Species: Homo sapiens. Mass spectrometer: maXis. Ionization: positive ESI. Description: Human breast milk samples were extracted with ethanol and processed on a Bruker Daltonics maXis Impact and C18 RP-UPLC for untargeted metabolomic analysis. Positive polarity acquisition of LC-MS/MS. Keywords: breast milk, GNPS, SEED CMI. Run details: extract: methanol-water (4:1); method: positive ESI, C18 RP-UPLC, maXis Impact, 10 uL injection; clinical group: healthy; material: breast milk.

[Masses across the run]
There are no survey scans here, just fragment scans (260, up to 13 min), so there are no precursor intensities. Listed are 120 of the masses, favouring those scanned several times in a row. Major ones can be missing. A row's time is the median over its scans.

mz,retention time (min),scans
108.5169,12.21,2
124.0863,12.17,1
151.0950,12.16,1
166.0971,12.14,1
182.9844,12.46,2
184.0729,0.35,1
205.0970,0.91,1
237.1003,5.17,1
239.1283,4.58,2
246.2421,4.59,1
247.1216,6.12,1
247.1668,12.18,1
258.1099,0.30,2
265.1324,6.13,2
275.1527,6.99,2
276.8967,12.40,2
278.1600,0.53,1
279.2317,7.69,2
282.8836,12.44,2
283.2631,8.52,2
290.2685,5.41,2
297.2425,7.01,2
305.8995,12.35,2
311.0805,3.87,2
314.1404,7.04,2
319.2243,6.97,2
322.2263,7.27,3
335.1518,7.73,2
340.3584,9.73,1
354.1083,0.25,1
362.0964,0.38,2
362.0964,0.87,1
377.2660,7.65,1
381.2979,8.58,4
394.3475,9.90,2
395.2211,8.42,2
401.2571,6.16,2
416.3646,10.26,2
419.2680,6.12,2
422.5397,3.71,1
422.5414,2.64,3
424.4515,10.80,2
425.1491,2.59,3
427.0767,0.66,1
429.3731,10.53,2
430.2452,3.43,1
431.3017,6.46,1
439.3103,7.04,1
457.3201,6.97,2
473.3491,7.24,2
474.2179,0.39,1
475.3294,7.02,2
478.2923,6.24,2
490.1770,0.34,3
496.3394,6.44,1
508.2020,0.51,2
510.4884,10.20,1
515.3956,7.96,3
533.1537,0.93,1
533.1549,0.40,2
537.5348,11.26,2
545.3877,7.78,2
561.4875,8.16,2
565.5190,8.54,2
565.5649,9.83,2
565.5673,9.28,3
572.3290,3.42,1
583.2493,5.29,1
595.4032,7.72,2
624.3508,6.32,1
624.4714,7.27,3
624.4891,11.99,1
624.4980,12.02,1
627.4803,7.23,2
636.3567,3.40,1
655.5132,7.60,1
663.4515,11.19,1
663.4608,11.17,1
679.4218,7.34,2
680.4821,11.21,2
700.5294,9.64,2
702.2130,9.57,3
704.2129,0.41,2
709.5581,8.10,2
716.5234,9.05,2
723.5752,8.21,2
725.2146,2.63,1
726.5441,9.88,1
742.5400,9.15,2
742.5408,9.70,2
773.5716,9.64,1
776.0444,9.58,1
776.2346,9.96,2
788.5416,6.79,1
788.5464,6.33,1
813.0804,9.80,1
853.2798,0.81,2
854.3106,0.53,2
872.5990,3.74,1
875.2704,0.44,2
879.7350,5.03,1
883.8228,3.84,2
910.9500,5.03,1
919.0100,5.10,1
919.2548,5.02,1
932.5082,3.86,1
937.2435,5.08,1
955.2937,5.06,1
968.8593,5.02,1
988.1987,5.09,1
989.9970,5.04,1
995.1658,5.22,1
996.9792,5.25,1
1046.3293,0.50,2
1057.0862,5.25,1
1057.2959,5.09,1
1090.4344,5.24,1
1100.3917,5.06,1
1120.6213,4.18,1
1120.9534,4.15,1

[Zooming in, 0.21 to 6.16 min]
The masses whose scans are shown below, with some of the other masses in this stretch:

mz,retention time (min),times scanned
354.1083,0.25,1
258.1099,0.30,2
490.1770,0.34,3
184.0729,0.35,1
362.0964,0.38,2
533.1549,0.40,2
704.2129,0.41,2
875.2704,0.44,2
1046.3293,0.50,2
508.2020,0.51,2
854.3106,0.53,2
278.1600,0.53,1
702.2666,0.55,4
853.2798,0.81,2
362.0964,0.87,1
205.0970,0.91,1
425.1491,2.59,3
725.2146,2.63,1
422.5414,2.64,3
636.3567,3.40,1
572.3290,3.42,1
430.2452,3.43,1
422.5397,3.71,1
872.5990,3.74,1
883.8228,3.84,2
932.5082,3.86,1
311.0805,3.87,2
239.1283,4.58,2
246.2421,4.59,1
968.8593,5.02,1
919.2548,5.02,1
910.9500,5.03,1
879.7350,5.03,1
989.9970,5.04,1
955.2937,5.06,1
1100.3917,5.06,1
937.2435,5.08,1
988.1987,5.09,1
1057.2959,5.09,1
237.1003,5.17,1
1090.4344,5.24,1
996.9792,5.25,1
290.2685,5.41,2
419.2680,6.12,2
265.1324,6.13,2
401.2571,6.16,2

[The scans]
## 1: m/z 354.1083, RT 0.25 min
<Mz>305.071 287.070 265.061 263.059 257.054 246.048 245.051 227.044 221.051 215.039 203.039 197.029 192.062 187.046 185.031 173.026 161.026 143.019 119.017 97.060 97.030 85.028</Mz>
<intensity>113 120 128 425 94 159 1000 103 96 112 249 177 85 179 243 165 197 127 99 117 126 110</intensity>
Candidate ion formulas, none certain: C16H18F2N3O2S+ 0.86. If right, neutral C16H17F2N3O2S, [M+H]+. If C16H18F2N3O2S+: peaks explained: 246.048 C12H6F2N3O+, 227.044 C10H9F2N2S+, 192.062 C11H8F2N+, 85.028 C4H5O2+.

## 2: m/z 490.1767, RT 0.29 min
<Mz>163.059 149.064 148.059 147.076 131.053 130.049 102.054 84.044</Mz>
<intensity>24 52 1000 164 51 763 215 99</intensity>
Likely magnesium adduct ion: MgC17H30N4O11+.

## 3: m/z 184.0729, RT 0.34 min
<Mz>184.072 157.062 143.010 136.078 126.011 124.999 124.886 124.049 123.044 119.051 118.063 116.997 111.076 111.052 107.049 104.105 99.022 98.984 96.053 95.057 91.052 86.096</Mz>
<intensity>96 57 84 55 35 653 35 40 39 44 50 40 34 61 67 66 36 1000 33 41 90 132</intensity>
Composition C5H15NO4P+; not identified further. This scan alone may not settle the call.
Assigned peaks:
- 184.072 = precursor
- 157.062 = C4H14O4P+ (HCN lost)
- 124.999 = C2H6O4P+ (C3H9N lost)
- 98.984 = H4O4P+ (C5H11N lost)
- 86.096 = C5H12N+ (H3PO4 lost)

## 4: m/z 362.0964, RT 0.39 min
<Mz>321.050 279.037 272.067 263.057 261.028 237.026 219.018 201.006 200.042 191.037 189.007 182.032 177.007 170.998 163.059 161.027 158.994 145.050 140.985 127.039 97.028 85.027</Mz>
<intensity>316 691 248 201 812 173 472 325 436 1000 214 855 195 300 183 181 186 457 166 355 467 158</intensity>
Precursor loses C6H10O5 to 200.042, C6H12O6 to 182.032.

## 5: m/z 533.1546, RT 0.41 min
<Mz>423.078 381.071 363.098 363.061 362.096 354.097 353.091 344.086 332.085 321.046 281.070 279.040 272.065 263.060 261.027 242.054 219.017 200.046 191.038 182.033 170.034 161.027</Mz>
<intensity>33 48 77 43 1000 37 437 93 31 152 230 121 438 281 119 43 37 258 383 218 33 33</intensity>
Candidate ion formulas, none certain: C20H29N4O11S+ 0.15. Precursor loses C6H12O6 to 353.091.

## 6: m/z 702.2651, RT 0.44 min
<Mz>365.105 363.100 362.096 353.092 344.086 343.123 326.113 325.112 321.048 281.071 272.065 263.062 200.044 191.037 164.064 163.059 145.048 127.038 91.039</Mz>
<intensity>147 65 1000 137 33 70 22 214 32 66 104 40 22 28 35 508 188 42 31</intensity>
Unknown.

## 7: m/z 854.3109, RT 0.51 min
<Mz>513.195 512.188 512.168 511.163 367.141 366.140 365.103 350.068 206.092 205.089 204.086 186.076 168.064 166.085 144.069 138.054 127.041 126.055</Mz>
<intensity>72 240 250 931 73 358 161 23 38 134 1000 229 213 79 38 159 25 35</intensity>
[M+H]+ of C32H55NO25; probably Glycan LNFP I, CC(=O)NC1C(OC2C(O)C(CO)OC(OC3C(CO)OC(O)C(O)C3O)C2O)OC(CO)C(O)C1OC1OC(CO)C(O)C(O)C1OC1OC(C)C(O)C(O)C1O or a near isomer. Class: Organooxygen compounds. This scan alone may not settle the call.
Ranked candidates for C32H55NO25 [M+H]+:
- CC(=O)NC1C(OC2C(CO)OC(OC3C(CO)OC(O)C(O)C3O)C(O)C2O)OC(CO)C(OC2OC(CO)C(O)C(O)C2O)C1OC1OC(C)C(O)C(O)C1O (0.04)
- Glycan LNFP III, CC(=O)NC1C(OC2C(O)C(CO)OC(OC3C(CO)OC(O)C(O)C3O)C2O)OC(CO)C(OC2OC(CO)C(O)C(O)C2O)C1OC1OC(C)C(O)C(O)C1O (0.04)
- Glycan LNFP I, CC(=O)NC1C(OC2C(O)C(CO)OC(OC3C(CO)OC(O)C(O)C3O)C2O)OC(CO)C(O)C1OC1OC(CO)C(O)C(O)C1OC1OC(C)C(O)C(O)C1O (0.04)
- Lacto-N-fucopentaose-2, CC(=O)NC1C(OC2C(O)C(CO)OC(OC(C(O)CO)C(O)C(O)C=O)C2O)OC(CO)C(OC2OC(C)C(O)C(O)C2O)C1OC1OC(CO)C(O)C(O)C1O (0.04)
- CC(=O)NC1C(OC2C(O)C(CO)OC(OC3C(CO)OC(O)C(O)C3O)C2O)OC(CO)C(OC2OC(C)C(O)C(O)C2O)C1OC1OC(CO)C(O)C(O)C1O (0.03)
- not listed (0.81)
Assigned peaks:
- 511.163 = C20H31O15+
- 366.140 = C14H24NO10+
- 365.103 = C21H17O6+
- 204.086 = C8H14NO5+
- 186.076 = C8H12NO4+
- 138.054 = C7H8NO2+

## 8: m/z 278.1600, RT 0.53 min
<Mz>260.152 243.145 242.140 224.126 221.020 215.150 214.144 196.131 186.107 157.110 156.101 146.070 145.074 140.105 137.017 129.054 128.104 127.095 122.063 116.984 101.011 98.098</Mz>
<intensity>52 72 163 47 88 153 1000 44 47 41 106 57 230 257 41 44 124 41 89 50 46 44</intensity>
Composition C12H24NO6+; not identified further. This scan alone may not settle the call.
Ranked candidates for C12H23NO6 [M+H]+:
- beta-anthropyranose, COC1C(O)OC(C)C(NC(=O)CC(C)(C)O)C1O (0.08)
- O=C(O)CCCCCN1CC(O)C(O)C(O)C1CO (0.04)
- not listed (0.88)
Assigned peaks:
- 214.144 = C11H20NO3+ (CH2O2 + H2O lost)
- 129.054 = C6H9O3+

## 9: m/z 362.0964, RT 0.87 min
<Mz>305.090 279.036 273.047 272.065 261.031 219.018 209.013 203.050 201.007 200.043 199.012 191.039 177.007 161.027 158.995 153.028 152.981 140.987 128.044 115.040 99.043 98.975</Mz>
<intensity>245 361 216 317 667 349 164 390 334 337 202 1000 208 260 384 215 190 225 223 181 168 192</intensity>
Precursor loses C6H10O5 to 200.043. Low-mass fragments fit 115.040 C5H7O3+.

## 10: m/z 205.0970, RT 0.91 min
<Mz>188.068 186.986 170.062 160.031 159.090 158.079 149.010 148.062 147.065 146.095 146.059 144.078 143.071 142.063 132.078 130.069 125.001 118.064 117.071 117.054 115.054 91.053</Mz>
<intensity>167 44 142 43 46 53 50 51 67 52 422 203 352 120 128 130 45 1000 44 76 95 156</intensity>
Composition C11H13N2O2+; not identified further. This scan alone may not settle the call.

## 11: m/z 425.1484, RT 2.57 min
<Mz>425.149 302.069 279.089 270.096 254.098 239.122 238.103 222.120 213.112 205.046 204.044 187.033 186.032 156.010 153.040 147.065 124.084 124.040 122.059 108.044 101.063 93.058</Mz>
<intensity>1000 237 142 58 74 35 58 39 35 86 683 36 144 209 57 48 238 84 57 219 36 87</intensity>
Best ion formula, uncertain: C18H25N4O6S+.
Ranked candidates for C18H24N4O6S [M+H]+:
- Cc1cc(C)nc(NS(=O)(=O)c2ccc(NC3OC(C)C(O)C(O)C3O)cc2)n1 (in silico) (0.15)
- not listed (0.85)
Assigned peaks:
- 425.149 = precursor
- 302.069 = C12H16NO6S+
- 270.096 = C12H16NO6+
- 254.098 = C13H18O3S+•
- 239.122 = C12H19N2OS+
- 238.103 = C7H16N3O6+
- 186.032 = C6H8N3O2S+
- 156.010 = C6H6NO2S+
- 147.065 = C6H11O4+
- 124.040 = C6H6NO2+
- 108.044 = C6H6NO+
- 93.058 = C6H7N+•

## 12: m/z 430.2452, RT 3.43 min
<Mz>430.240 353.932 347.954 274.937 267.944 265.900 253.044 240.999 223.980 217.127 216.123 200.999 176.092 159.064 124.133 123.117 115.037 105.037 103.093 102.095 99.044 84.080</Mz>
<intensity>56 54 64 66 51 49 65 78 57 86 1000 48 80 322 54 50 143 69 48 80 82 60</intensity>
Best ion formula, uncertain: C21H36NO8+. This scan alone may not settle the call.
Assigned peaks:
- 430.240 = precursor
- 216.123 = C10H18NO4+
- 176.092 = C7H14NO4+
- 123.117 = C9H15+
- 99.044 = C5H7O2+
- 84.080 = C5H10N+

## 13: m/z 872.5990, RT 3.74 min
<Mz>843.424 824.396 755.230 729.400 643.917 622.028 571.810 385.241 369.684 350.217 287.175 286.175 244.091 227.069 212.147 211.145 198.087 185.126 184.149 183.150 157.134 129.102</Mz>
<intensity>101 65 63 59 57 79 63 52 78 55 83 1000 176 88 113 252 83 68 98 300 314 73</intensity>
Low-mass fragments fit 157.134 C8H17N2O+, 129.102 C6H13N2O+.

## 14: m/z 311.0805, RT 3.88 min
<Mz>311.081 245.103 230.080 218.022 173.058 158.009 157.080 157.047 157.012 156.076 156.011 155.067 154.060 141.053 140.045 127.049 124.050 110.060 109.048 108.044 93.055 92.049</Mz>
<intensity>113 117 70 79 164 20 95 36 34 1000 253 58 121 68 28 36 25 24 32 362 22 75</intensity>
Likely Sulfadimethoxine, COc1cc(NS(=O)(=O)c2ccc(N)cc2)nc(OC)n1 (C12H14N4O4S, [M+H]+). Class: Benzene and substituted derivatives.
Ranked candidates for C12H14N4O4S [M+H]+:
- Sulfadimethoxine, COc1cc(NS(=O)(=O)c2ccc(N)cc2)nc(OC)n1 (0.78)
- sulphamoprine, COc1cc(OC)nc(NS(=O)(=O)c2ccc(N)cc2)n1 (0.09)
- Sulfadoxine, COc1ncnc(NS(=O)(=O)c2ccc(N)cc2)c1OC (0.05)
- not listed (0.08)
Assigned peaks:
- 311.081 = precursor
- 245.103 = C12H13N4O2+ (H2O2S lost)
- 218.022 = C6H8N3O4S+ (piece *S(=O)(=O)Nc1cc(OC)nc(OC)n1)
- 173.058 = C9H7N3O+•
- 156.076 = C6H10N3O2+ (piece *Nc1cc(OC)nc(OC)n1)
- 156.011 = C6H6NO2S+ (piece *S(=O)(=O)c1ccc(N)cc1)
- 108.044 = C6H6NO+
- 92.049 = C6H6N+ (piece *c1ccc(N)cc1)

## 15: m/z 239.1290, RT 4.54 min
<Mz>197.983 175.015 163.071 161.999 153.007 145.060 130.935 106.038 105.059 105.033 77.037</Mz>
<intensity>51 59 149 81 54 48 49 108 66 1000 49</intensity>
Likely formula C13H18O4 ([M+H]+, ion C13H19O4+). Class: Benzene and substituted derivatives. This scan alone may not settle the call.
Ranked candidates for C13H18O4 [M+H]+:
- 1-(2-hydroxypropoxy)propan-2-yl benzoate, CC(O)COCC(C)OC(=O)c1ccccc1 (0.06)
- 2-(2-hydroxypropoxy)propyl benzoate, CC(O)COC(C)COC(=O)c1ccccc1 (0.05)
- 3-(3-hydroxypropoxy)propyl benzoate, O=C(OCCCOCCCO)c1ccccc1 (0.04)
- not listed (0.85)
Assigned peaks:
- 105.033 = C7H5O+

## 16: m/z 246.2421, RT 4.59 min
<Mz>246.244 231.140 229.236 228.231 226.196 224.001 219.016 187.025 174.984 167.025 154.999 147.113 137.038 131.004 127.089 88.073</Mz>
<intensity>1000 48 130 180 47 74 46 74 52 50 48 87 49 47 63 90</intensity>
Best ion formula, uncertain: C14H32NO2+.

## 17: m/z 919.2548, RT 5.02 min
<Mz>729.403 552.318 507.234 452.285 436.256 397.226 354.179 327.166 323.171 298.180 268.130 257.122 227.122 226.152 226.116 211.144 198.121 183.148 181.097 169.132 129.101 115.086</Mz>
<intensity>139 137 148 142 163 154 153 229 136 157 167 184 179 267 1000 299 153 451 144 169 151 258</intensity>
Low-mass fragments fit 115.086 C5H11N2O+.

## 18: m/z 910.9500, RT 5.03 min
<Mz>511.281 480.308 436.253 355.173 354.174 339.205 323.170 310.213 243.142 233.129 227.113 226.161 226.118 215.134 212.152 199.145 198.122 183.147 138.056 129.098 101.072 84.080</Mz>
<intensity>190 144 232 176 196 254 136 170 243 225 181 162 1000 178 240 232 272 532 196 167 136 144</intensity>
Low-mass fragments fit 138.056 C7H8NO2+, 84.080 C5H10N+.

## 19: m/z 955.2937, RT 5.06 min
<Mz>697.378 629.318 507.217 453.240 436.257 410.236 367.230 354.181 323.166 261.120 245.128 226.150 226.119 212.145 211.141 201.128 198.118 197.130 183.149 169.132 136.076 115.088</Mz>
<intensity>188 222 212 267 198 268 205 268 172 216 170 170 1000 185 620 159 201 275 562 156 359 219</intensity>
Low-mass fragments fit 136.076 C8H10NO+. Possible markers: 136.076 (tyrosine immonium).

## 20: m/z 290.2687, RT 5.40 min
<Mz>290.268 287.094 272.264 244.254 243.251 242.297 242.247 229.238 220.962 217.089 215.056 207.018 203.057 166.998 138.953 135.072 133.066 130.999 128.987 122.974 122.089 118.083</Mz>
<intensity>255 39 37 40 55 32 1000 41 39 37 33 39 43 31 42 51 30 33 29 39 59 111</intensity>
Best ion formula, uncertain: C16H36NO3+.
Assigned peaks:
- 290.268 = precursor
- 242.247 = C15H32NO+ (CH4O2 lost)

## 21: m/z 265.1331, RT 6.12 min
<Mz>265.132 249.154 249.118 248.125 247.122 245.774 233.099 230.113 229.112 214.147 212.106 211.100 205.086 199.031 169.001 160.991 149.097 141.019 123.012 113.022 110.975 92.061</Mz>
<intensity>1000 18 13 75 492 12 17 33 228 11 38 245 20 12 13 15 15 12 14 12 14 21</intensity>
Best ion formula, uncertain: C17H17N2O+. This scan alone may not settle the call.

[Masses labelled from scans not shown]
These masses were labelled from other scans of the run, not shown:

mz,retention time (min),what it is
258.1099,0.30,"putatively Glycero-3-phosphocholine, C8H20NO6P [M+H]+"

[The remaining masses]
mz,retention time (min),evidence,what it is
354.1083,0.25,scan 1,not assigned
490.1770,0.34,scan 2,probably a magnesium adduct ion
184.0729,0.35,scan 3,probably C5H15NO4P+
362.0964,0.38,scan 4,not assigned
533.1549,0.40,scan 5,not assigned
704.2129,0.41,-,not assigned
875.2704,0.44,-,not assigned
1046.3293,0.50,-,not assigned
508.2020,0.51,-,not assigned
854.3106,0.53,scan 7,"likely Glycan LNFP I or an isomer, C32H55NO25 [M+H]+"
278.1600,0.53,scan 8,probably C12H24NO6+
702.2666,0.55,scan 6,not assigned
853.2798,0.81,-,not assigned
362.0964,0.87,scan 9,not assigned
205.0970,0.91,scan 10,probably C11H13N2O2+
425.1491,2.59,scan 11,tentatively C18H25N4O6S+
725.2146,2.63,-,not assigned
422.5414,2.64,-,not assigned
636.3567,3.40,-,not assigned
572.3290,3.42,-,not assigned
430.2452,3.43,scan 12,tentatively C21H36NO8+
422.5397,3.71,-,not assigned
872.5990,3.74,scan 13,not assigned
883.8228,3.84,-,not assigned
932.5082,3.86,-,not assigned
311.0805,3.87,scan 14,"likely Sulfadimethoxine, C12H14N4O4S [M+H]+, often an added standard"
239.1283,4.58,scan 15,probably C13H18O4 [M+H]+
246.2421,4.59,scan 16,tentatively C14H32NO2+
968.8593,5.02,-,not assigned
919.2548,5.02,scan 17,not assigned
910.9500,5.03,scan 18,not assigned
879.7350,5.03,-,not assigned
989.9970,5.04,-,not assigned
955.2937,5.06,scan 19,not assigned
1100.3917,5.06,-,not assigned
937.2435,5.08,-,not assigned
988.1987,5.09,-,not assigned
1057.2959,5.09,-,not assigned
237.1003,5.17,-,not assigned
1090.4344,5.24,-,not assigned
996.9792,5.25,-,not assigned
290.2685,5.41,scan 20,tentatively C16H36NO3+
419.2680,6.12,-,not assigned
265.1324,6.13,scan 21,tentatively C17H17N2O+
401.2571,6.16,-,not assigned